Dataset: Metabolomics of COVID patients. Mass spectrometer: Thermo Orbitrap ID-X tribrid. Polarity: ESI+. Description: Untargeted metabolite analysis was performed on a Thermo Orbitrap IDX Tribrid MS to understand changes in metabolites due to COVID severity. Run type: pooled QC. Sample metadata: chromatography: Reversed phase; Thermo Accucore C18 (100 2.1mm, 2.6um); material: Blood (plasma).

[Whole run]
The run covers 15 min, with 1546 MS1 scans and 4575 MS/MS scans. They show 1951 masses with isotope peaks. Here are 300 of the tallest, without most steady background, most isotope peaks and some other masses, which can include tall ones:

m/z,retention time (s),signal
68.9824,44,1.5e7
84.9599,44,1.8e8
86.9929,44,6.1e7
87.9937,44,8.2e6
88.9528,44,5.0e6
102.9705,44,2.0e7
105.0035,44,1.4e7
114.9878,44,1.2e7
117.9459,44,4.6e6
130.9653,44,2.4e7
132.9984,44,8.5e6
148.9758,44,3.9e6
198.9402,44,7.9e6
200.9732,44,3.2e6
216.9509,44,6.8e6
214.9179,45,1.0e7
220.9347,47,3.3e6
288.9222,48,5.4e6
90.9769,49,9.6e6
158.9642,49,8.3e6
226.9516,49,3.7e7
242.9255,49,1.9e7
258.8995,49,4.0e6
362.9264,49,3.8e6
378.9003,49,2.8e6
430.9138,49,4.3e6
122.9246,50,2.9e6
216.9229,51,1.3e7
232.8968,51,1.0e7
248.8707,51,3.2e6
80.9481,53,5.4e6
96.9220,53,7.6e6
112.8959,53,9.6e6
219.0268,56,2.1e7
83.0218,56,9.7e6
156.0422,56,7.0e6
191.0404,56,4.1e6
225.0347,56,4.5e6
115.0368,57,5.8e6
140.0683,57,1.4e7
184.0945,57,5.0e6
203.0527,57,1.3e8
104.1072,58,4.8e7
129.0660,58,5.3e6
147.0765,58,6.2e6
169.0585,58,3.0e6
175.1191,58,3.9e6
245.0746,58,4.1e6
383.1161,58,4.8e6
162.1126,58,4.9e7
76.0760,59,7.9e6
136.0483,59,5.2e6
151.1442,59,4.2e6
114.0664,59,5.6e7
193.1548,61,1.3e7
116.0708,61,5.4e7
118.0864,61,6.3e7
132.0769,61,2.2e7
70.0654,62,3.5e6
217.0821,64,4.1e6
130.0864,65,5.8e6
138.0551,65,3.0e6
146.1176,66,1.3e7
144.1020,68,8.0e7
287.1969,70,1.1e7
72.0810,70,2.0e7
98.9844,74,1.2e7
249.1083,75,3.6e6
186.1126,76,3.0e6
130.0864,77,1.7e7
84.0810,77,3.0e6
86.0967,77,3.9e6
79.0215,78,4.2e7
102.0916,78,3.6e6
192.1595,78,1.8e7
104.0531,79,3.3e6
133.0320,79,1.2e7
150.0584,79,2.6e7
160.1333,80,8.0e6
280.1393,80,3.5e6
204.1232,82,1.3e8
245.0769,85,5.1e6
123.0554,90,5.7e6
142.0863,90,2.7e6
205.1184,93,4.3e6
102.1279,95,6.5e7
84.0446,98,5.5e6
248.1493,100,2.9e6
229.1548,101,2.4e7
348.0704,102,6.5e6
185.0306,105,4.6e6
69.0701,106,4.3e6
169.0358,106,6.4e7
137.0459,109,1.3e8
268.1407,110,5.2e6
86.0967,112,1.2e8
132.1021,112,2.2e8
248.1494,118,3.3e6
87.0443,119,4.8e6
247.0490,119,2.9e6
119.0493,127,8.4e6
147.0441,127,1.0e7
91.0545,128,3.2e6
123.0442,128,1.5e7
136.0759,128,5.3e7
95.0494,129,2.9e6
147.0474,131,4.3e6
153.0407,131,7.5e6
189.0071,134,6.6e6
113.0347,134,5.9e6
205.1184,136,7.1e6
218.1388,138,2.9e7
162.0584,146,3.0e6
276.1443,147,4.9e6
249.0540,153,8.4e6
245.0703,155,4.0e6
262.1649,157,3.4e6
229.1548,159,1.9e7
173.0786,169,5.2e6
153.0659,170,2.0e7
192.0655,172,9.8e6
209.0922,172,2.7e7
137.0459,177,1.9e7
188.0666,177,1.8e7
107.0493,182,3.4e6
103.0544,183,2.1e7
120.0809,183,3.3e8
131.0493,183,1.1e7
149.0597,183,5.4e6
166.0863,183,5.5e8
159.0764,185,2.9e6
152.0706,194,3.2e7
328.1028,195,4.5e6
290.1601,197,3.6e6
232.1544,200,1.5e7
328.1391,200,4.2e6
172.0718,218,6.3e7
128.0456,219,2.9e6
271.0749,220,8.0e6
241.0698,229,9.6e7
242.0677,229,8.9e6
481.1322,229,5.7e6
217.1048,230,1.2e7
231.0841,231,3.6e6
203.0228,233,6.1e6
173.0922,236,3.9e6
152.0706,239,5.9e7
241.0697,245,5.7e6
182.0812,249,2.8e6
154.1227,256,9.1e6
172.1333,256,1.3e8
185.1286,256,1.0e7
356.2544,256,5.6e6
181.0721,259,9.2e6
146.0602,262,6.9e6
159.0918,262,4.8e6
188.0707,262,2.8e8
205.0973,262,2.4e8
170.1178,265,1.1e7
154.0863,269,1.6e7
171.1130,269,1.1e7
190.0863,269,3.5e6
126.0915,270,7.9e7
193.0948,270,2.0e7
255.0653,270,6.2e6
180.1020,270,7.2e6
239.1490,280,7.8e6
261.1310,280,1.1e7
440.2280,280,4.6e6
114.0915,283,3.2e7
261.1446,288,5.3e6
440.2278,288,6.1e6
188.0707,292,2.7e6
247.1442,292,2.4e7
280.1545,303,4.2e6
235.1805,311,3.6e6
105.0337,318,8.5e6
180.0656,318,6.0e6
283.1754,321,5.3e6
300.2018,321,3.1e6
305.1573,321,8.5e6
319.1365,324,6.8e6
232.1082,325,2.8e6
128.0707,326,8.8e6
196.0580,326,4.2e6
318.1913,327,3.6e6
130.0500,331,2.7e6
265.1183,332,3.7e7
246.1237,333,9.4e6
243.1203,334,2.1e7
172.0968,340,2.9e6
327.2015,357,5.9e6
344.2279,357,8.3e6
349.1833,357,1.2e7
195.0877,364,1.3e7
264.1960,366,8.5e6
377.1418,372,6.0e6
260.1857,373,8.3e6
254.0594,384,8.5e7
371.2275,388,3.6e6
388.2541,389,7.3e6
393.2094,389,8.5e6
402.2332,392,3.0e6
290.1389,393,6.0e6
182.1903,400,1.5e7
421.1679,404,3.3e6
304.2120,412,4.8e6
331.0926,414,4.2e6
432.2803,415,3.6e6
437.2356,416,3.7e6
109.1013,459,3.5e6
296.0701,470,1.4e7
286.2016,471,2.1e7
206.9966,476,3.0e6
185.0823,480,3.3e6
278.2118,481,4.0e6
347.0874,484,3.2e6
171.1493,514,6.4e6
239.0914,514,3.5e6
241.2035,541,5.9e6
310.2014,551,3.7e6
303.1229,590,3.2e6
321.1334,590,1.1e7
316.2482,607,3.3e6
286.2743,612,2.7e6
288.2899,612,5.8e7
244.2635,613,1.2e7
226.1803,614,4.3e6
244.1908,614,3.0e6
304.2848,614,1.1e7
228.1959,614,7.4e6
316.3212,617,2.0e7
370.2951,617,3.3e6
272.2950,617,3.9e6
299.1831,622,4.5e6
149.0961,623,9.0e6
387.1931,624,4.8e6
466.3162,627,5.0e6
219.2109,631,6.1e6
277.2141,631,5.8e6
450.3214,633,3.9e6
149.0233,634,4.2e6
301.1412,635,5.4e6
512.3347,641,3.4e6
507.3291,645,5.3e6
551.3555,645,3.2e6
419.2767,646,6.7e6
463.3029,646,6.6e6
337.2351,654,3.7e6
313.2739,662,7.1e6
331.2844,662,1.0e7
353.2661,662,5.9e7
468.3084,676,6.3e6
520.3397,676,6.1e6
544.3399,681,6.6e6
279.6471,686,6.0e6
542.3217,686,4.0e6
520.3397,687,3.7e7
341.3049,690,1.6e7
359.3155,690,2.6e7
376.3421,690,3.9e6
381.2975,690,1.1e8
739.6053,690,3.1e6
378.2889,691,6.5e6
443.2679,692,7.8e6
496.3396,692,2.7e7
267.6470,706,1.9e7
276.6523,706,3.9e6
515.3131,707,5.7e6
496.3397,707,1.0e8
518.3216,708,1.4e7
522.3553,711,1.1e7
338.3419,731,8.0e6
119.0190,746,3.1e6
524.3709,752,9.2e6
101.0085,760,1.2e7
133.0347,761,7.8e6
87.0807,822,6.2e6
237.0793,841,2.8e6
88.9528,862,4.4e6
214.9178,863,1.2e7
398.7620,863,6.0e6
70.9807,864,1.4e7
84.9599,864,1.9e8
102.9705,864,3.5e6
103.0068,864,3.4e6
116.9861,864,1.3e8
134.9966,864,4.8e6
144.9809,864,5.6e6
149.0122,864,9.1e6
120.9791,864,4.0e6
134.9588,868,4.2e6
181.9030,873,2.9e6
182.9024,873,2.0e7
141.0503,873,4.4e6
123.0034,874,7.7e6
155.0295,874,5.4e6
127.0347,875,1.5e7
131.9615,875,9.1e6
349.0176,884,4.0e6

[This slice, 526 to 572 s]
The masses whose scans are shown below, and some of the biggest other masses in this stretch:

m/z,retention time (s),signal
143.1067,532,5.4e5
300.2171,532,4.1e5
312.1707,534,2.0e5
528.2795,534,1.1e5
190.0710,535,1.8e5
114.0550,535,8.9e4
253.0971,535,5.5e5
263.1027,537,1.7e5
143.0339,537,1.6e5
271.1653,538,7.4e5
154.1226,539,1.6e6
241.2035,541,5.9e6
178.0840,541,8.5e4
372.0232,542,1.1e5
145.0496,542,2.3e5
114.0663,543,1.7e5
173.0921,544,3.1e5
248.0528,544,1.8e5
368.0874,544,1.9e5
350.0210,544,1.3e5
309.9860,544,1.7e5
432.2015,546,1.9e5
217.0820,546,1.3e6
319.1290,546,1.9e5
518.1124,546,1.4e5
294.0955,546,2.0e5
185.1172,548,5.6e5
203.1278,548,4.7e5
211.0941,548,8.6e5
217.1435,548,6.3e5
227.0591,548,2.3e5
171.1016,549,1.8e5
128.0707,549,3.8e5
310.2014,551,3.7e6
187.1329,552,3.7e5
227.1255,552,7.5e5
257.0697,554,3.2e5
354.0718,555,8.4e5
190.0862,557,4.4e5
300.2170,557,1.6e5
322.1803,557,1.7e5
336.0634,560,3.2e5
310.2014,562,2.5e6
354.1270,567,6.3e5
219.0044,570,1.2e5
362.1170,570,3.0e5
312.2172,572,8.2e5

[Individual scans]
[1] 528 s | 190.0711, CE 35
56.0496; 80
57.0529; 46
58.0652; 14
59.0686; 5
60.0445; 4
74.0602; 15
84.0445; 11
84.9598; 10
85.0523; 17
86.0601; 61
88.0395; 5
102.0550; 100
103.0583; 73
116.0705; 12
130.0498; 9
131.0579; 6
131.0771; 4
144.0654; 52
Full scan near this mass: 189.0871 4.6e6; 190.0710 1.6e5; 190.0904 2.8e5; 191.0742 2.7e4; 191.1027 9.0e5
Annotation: Composition C7H12NO5+; not identified further.
Assigned peaks:
56.0496: C3H6N+
58.0652: C3H8N+
74.0602: C3H8NO+
84.0445: C4H6NO+
86.0601: C4H8NO+
88.0395: C3H6NO2+
102.0550: C4H8NO2+ loss of C3H4O3
116.0705: C5H10NO2+ loss of C2H2O3
130.0498: C5H8NO3+ loss of C2H4O2
144.0654: C6H10NO3+ loss of CH2O2

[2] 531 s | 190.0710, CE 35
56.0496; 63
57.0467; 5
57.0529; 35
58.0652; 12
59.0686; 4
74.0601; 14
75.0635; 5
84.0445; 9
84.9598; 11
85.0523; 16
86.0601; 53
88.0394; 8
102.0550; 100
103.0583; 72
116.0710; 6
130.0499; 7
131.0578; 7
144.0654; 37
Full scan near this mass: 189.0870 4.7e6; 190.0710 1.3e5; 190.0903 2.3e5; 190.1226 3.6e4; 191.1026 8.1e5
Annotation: Composition C7H12NO5+; not identified further.
Assigned peaks:
56.0496: C3H6N+
58.0652: C3H8N+
74.0601: C3H8NO+
84.0445: C4H6NO+
86.0601: C4H8NO+
88.0394: C3H6NO2+
102.0550: C4H8NO2+ loss of C3H4O3
116.0710: C5H10NO2+ loss of C2H2O3
130.0499: C5H8NO3+ loss of C2H4O2
144.0654: C6H10NO3+ loss of CH2O2

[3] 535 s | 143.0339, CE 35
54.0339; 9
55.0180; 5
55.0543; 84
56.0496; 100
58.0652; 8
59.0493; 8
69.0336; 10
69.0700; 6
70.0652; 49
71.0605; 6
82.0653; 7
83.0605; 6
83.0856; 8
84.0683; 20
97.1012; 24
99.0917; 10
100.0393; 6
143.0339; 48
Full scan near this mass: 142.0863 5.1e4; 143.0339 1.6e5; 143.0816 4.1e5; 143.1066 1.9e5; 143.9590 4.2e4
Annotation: Small ions: 69.0336 C4H5O+, 55.0543 C4H7+, 55.0180 C3H3O+. No confident formula. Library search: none. The spectrum may be mixed.

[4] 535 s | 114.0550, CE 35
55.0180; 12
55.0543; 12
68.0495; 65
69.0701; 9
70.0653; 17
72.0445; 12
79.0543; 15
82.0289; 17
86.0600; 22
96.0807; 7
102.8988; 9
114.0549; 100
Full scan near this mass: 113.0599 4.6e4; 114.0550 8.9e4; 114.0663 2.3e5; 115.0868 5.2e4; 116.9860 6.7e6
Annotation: Likely formula C5H7NO2 ([M+H]+, ion C5H8NO2+). The spectrum may be mixed.
Assigned peaks:
55.0180: C3H3O+ loss of C2H5NO
55.0543: C4H7+ loss of CHNO2
68.0495: C4H6N+ loss of CH2O2
70.0653: C4H8N+ loss of CO2
72.0445: C3H6NO+ loss of C2H2O
82.0289: C4H4NO+ loss of CH4O
86.0600: C4H8NO+ loss of CO
114.0549: C5H8NO2+ (precursor)

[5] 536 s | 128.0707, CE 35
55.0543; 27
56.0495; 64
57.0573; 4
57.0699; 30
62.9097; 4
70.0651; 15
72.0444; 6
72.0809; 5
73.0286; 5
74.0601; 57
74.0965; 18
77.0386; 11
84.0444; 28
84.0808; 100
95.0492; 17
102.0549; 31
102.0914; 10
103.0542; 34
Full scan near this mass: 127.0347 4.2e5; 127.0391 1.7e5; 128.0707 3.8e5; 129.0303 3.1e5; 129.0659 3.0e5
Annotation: Composition C6H10NO2+; not identified further.
Assigned peaks:
55.0543: C4H7+ loss of C2H3NO2
56.0495: C3H6N+ loss of C3H4O2
57.0699: C4H9+ loss of C2HNO2
70.0651: C4H8N+ loss of C2H2O2
72.0444: C3H6NO+ loss of C3H4O
72.0809: C4H10N+ loss of C2O2
73.0286: C3H5O2+ loss of C3H5N
74.0601: C3H8NO+ loss of C3H2O
84.0444: C4H6NO+ loss of C2H4O
84.0808: C5H10N+ loss of CO2
102.0549: C4H8NO2+ loss of C2H2

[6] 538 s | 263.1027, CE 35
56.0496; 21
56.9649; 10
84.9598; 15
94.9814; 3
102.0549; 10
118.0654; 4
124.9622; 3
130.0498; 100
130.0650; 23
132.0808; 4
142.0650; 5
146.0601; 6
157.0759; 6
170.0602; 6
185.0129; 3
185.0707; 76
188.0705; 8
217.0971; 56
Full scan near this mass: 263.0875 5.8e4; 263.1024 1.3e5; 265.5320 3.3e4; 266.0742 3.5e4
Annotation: Likely formula C13H14N2O4 ([M+H]+, ion C13H15N2O4+). Class: Carboxylic acids and derivatives.
Chance of each structure for C13H14N2O4 [M+H]+:
3-(1H-indol-3-yl)-2-(methoxycarbonylamino)propanoic acid, COC(=O)NC(Cc1c[nH]c2ccccc12)C(=O)O: 23%
other: 77%
Assigned peaks:
56.0496: C3H6N+
102.0549: C4H8NO2+
130.0498: C5H8NO3+
130.0650: C9H8N+
132.0808: C9H10N+
142.0650: C10H8N+
146.0601: C9H8NO+
157.0759: C10H9N2+
170.0602: C11H8NO+ loss of C2H7NO3
185.0707: C11H9N2O+ loss of C2H6O3
188.0705: C11H10NO2+ loss of C2H5NO2
217.0971: C12H13N2O2+ loss of CH2O2

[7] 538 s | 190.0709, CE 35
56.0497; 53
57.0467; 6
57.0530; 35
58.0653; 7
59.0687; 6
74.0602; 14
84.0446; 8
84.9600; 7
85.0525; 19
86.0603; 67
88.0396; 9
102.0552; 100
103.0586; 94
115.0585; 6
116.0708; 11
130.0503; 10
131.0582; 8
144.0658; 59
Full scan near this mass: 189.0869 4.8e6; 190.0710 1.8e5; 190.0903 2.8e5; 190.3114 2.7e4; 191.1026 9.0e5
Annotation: Composition C7H12NO5+; not identified further.
Assigned peaks:
56.0497: C3H6N+
58.0653: C3H8N+
74.0602: C3H8NO+
84.0446: C4H6NO+
86.0603: C4H8NO+
88.0396: C3H6NO2+
102.0552: C4H8NO2+ loss of C3H4O3
116.0708: C5H10NO2+ loss of C2H2O3
130.0503: C5H8NO3+ loss of C2H4O2
144.0658: C6H10NO3+ loss of CH2O2

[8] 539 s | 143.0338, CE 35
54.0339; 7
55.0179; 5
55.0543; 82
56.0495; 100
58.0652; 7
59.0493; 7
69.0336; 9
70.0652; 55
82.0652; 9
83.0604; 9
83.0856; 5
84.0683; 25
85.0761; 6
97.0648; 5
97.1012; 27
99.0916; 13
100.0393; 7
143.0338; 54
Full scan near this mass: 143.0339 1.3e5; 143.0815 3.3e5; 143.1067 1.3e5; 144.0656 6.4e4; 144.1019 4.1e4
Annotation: Small ions: 69.0336 C4H5O+, 55.0543 C4H7+. No confident formula. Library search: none. The spectrum may be mixed.

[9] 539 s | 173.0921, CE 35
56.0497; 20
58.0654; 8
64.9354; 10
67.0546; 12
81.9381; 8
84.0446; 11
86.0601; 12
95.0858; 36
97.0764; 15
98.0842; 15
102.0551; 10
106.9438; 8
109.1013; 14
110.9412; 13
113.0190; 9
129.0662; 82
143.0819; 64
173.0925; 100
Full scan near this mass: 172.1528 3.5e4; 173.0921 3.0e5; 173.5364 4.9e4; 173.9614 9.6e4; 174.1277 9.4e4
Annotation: Best ion formula, uncertain: C7H13N2O3+.
Assigned peaks:
56.0497: C3H6N+
58.0654: C3H8N+
67.0546: C5H7+
84.0446: C4H6NO+ loss of C3H7NO2
86.0601: C4H8NO+ loss of C3H5NO2
97.0764: C5H9N2+ loss of C2H4O3
102.0551: C4H8NO2+ loss of C3H5NO
129.0662: C5H9N2O2+ loss of C2H4O
143.0819: C6H11N2O2+ loss of CH2O
173.0925: C7H13N2O3+ (precursor)

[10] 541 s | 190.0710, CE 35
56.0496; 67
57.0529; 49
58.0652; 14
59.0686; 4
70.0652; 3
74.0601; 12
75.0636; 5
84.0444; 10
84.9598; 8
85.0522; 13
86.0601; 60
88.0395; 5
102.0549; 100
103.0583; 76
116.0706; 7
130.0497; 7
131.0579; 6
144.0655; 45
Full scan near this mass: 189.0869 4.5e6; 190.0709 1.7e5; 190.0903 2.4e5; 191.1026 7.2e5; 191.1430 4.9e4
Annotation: Composition C7H12NO5+; not identified further.
Assigned peaks:
56.0496: C3H6N+
58.0652: C3H8N+
74.0601: C3H8NO+
84.0444: C4H6NO+
86.0601: C4H8NO+
88.0395: C3H6NO2+
102.0549: C4H8NO2+ loss of C3H4O3
116.0706: C5H10NO2+ loss of C2H2O3
130.0497: C5H8NO3+ loss of C2H4O2
144.0655: C6H10NO3+ loss of CH2O2

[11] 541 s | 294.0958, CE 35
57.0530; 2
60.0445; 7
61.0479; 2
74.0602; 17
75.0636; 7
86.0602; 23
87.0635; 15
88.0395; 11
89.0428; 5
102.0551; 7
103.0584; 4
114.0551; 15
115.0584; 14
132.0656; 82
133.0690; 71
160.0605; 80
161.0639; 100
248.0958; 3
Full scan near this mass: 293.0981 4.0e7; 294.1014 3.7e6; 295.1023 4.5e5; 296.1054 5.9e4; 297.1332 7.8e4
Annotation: Small ions: 160.0605 C6H10NO4+, 132.0656 C5H10NO3+, 114.0551 C5H8NO2+, 102.0551 C4H8NO2+, 88.0395 C3H6NO2+, 86.0602 C4H8NO+, 74.0602 C3H8NO+, 60.0445 C2H6NO+. No confident formula. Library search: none. The spectrum may be mixed.

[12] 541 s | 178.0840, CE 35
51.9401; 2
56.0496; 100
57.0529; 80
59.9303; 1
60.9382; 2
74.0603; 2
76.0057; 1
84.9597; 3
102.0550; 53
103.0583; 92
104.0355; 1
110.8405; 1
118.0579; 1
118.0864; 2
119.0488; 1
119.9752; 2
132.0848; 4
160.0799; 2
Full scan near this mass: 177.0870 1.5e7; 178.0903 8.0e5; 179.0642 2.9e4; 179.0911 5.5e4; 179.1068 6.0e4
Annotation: Small ions: 102.0550 C4H8NO2+, 56.0496 C3H6N+. No confident formula. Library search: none. The spectrum may be mixed.

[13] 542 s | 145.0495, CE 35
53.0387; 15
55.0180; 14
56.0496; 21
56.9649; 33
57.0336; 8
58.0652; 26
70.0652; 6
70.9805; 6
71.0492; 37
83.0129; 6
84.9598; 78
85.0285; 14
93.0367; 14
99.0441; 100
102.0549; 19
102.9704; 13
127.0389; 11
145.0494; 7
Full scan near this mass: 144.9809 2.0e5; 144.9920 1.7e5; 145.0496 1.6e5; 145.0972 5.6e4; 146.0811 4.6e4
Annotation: Composition C6H9O4+; not identified further. Much of the strong signal is not assigned to this ion. The spectrum may be mixed.

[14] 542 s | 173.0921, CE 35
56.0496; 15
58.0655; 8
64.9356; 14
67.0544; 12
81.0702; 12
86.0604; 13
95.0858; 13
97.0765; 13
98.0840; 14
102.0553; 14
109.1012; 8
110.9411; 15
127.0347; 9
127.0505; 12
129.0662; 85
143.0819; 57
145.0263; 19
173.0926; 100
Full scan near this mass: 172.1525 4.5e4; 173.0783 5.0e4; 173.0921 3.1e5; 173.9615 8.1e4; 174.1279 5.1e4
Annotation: Best ion formula, uncertain: C7H13N2O3+.
Assigned peaks:
56.0496: C3H6N+
58.0655: C3H8N+
67.0544: C5H7+
81.0702: C6H9+ loss of CH4N2O3
86.0604: C4H8NO+ loss of C3H5NO2
97.0765: C5H9N2+ loss of C2H4O3
102.0553: C4H8NO2+ loss of C3H5NO
127.0505: C5H7N2O2+ loss of C2H6O
129.0662: C5H9N2O2+ loss of C2H4O
143.0819: C6H11N2O2+ loss of CH2O
173.0926: C7H13N2O3+ (precursor)

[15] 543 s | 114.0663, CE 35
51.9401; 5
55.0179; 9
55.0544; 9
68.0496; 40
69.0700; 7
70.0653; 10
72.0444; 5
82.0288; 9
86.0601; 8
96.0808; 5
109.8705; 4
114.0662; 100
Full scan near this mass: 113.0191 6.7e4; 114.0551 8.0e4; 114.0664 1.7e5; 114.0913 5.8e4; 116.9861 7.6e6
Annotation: Likely formula C4H7N3O ([M+H]+, ion C4H8N3O+).

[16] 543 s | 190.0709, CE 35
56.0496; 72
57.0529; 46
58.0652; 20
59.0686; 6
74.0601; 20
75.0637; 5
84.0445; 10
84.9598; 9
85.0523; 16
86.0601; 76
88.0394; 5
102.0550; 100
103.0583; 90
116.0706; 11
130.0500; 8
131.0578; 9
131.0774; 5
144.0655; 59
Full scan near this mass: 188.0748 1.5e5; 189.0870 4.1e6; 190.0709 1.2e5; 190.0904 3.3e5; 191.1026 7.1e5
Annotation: Composition C7H12NO5+; not identified further.
Assigned peaks:
56.0496: C3H6N+
58.0652: C3H8N+
74.0601: C3H8NO+
84.0445: C4H6NO+
86.0601: C4H8NO+
88.0394: C3H6NO2+
102.0550: C4H8NO2+ loss of C3H4O3
116.0706: C5H10NO2+ loss of C2H2O3
130.0500: C5H8NO3+ loss of C2H4O2
144.0655: C6H10NO3+ loss of CH2O2

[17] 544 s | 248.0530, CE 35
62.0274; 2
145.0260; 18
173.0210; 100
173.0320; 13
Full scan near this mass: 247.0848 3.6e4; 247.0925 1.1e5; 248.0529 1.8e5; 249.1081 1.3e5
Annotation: Best ion formula, uncertain: C10H9F3NO3+.
Assigned peaks:
145.0260: C7H4F3+
173.0210: C8H4F3O+ loss of C2H5NO2

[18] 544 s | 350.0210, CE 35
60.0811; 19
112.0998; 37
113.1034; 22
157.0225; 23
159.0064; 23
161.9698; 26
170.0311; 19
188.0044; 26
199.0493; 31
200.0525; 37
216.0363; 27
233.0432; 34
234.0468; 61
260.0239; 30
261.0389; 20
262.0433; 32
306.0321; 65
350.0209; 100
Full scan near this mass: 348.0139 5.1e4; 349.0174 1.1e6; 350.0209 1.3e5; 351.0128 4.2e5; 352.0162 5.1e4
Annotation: Neutral losses: CO2 to 306.0321. Small ions: 60.0811 C3H10N+. No confident formula. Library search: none.

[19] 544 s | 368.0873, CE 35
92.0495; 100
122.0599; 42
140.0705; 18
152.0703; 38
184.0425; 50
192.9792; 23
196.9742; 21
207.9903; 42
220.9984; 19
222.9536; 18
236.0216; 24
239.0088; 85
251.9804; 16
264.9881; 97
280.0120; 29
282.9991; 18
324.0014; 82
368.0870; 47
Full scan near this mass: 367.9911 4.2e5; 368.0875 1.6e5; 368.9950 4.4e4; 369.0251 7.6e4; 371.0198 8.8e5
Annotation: Likely Pantoprazole sulfide, COc1ccnc(CSc2nc3ccc(OC(F)F)cc3[nH]2)c1OC (C16H15F2N3O3S, [M+H]+). Class: Benzimidazoles. The spectrum may be mixed.
Chance of each structure for C16H15F2N3O3S [M+H]+:
Pantoprazole sulfide, COc1ccnc(CSc2nc3ccc(OC(F)F)cc3[nH]2)c1OC: 79%
other: 21%
Assigned peaks:
92.0495: C6H6N+
122.0599: C7H8NO+
140.0705: C7H10NO2+ from *c1nccc(OC)c1OC
152.0703: C8H10NO2+ from *Cc1nccc(OC)c1OC
184.0425: C8H10NO2S+ from *SCc1nccc(OC)c1OC
236.0216: C11H6F2N2S+•
239.0088: C10H5F2N2OS+
280.0120: C12H6F2N2O2S+•
282.9991: C11H5F2N2O3S+ loss of C5H11N
368.0870: C16H16F2N3O3S+ (precursor)

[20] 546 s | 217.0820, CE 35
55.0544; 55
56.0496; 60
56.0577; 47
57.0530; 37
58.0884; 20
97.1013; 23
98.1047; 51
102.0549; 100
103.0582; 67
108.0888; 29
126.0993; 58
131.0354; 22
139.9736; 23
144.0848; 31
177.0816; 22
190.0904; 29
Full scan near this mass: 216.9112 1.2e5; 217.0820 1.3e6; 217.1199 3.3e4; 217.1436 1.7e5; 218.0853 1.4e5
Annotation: Composition C8H13N2O5+; not identified further. A better scan would help confirm this. Much of the strong signal is not assigned to this ion.

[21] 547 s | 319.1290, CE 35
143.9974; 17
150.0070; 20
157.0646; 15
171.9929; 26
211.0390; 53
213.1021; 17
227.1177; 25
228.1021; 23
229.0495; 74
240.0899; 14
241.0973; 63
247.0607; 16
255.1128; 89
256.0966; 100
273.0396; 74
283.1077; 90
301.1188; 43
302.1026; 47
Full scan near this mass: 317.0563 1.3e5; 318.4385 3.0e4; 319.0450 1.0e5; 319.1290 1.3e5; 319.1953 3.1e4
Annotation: Best ion formula, uncertain: C16H19N2O5+. The spectrum may be mixed.
Assigned peaks:
157.0646: C11H9O+
211.0390: C13H7O3+
213.1021: C13H13N2O+
227.1177: C14H15N2O+ loss of C2H4O4
228.1021: C14H14NO2+ loss of C2H5NO3
229.0495: C13H9O4+ loss of C3H10N2O
240.0899: C14H12N2O2+•
241.0973: C14H13N2O2+ loss of C2H6O3
247.0607: C13H11O5+ loss of C3H8N2
255.1128: C15H15N2O2+ loss of CH2O2 + H2O
256.0966: C15H14NO3+ loss of CH5NO2
283.1077: C16H15N2O3+ loss of 2 H2O
301.1188: C16H17N2O4+ loss of H2O
302.1026: C16H16NO5+ loss of NH3

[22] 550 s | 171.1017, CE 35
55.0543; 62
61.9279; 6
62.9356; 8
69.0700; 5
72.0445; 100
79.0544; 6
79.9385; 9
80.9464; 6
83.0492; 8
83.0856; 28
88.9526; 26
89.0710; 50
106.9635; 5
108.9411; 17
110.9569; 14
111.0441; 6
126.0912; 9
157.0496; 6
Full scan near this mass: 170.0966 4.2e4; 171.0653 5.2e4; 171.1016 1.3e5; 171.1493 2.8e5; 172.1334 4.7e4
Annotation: Likely formula C9H14O3 ([M+H]+, ion C9H15O3+). Much of the strong signal is not assigned to this ion. The spectrum may be mixed.

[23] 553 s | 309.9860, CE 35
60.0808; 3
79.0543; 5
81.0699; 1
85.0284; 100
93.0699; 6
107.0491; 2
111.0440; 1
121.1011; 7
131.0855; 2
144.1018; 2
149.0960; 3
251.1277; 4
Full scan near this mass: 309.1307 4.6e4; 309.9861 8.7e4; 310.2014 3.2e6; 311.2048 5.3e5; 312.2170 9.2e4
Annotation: Small ions: 93.0699 C7H9+, 85.0284 C4H5O2+. Often a marker: 85.0284 (the acylcarnitine marker); isomers are possible. Candidate ion formulas, none certain: C6H11NNaO8P2+, score 0.10. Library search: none. The spectrum may be mixed.

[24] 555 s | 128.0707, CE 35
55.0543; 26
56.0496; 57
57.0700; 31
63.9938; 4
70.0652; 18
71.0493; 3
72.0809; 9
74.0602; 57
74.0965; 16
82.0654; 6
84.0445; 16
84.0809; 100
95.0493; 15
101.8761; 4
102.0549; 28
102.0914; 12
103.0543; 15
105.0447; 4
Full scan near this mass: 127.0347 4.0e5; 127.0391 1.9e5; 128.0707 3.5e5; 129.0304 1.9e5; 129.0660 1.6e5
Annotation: Composition C6H10NO2+; not identified further.
Assigned peaks:
55.0543: C4H7+ loss of C2H3NO2
56.0496: C3H6N+ loss of C3H4O2
57.0700: C4H9+ loss of C2HNO2
70.0652: C4H8N+ loss of C2H2O2
72.0809: C4H10N+ loss of C2O2
74.0602: C3H8NO+ loss of C3H2O
82.0654: C5H8N+ loss of CH2O2
84.0445: C4H6NO+ loss of C2H4O
84.0809: C5H10N+ loss of CO2
102.0549: C4H8NO2+ loss of C2H2

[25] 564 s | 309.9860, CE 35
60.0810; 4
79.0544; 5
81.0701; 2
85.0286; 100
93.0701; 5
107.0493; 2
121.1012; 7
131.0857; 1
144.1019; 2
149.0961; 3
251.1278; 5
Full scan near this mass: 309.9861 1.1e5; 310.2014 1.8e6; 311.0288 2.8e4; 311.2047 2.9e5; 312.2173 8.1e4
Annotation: Small ions: 85.0286 C4H5O2+. Often a marker: 85.0286 (the acylcarnitine marker); isomers are possible. Candidate ion formulas, none certain: C6H11NNaO8P2+, score 0.11. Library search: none. The spectrum may be mixed.

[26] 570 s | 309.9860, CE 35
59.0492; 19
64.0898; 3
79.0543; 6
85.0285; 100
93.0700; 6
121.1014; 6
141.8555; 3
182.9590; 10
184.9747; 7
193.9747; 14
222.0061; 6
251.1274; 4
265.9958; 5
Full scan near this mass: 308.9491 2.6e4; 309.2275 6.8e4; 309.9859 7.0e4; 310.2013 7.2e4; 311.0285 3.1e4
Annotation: Small ions: 93.0700 C7H9+, 85.0285 C4H5O2+, 79.0543 C6H7+, 59.0492 C3H7O+. No confident formula. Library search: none. The spectrum may be mixed.

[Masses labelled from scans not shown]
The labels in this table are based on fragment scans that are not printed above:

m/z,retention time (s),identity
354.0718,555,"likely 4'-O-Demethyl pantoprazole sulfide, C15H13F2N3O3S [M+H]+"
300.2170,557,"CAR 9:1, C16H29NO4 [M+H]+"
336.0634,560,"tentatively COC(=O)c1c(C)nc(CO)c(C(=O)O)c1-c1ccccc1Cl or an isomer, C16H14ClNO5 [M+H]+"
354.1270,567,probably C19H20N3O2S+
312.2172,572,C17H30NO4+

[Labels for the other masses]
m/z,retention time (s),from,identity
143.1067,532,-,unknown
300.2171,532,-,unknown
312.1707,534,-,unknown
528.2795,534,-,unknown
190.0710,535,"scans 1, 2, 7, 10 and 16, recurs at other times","C7H12NO5+ (perhaps background, or a peak's tail)"
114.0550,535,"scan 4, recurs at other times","probably C5H7NO2 [M+H]+ (the spectrum may be mixed) (perhaps background, or a peak's tail)"
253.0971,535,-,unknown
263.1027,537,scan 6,probably C13H14N2O4 [M+H]+
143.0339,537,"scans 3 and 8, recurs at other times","unknown (perhaps background, or a peak's tail)"
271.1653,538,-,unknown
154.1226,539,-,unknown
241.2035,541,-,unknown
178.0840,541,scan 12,unknown
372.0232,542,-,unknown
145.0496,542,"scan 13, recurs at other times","probably C6H9O4+ (the spectrum may be mixed) (perhaps background, or a peak's tail)"
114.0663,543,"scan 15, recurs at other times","probably C4H7N3O [M+H]+ (perhaps background, or a peak's tail)"
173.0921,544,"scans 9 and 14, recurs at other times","tentatively C7H13N2O3+ (perhaps background, or a peak's tail)"
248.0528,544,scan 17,tentatively C10H9F3NO3+
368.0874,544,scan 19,"likely Pantoprazole sulfide, C16H15F2N3O3S [M+H]+ (the spectrum may be mixed)"
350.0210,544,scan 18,unknown
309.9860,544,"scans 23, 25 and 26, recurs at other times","unknown (perhaps background, or a peak's tail)"
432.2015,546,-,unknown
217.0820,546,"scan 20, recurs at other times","probably C8H13N2O5+ (the spectrum may be mixed) (perhaps background, or a peak's tail)"
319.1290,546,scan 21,tentatively C16H19N2O5+ (the spectrum may be mixed)
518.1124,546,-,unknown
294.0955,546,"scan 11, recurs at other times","unknown (perhaps background, or a peak's tail)"
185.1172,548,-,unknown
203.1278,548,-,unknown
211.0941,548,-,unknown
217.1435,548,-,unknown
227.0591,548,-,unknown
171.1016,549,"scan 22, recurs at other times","probably C9H14O3 [M+H]+ (the spectrum may be mixed) (perhaps background, or a peak's tail)"
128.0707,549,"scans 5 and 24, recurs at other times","C6H10NO2+ (perhaps background, or a peak's tail)"
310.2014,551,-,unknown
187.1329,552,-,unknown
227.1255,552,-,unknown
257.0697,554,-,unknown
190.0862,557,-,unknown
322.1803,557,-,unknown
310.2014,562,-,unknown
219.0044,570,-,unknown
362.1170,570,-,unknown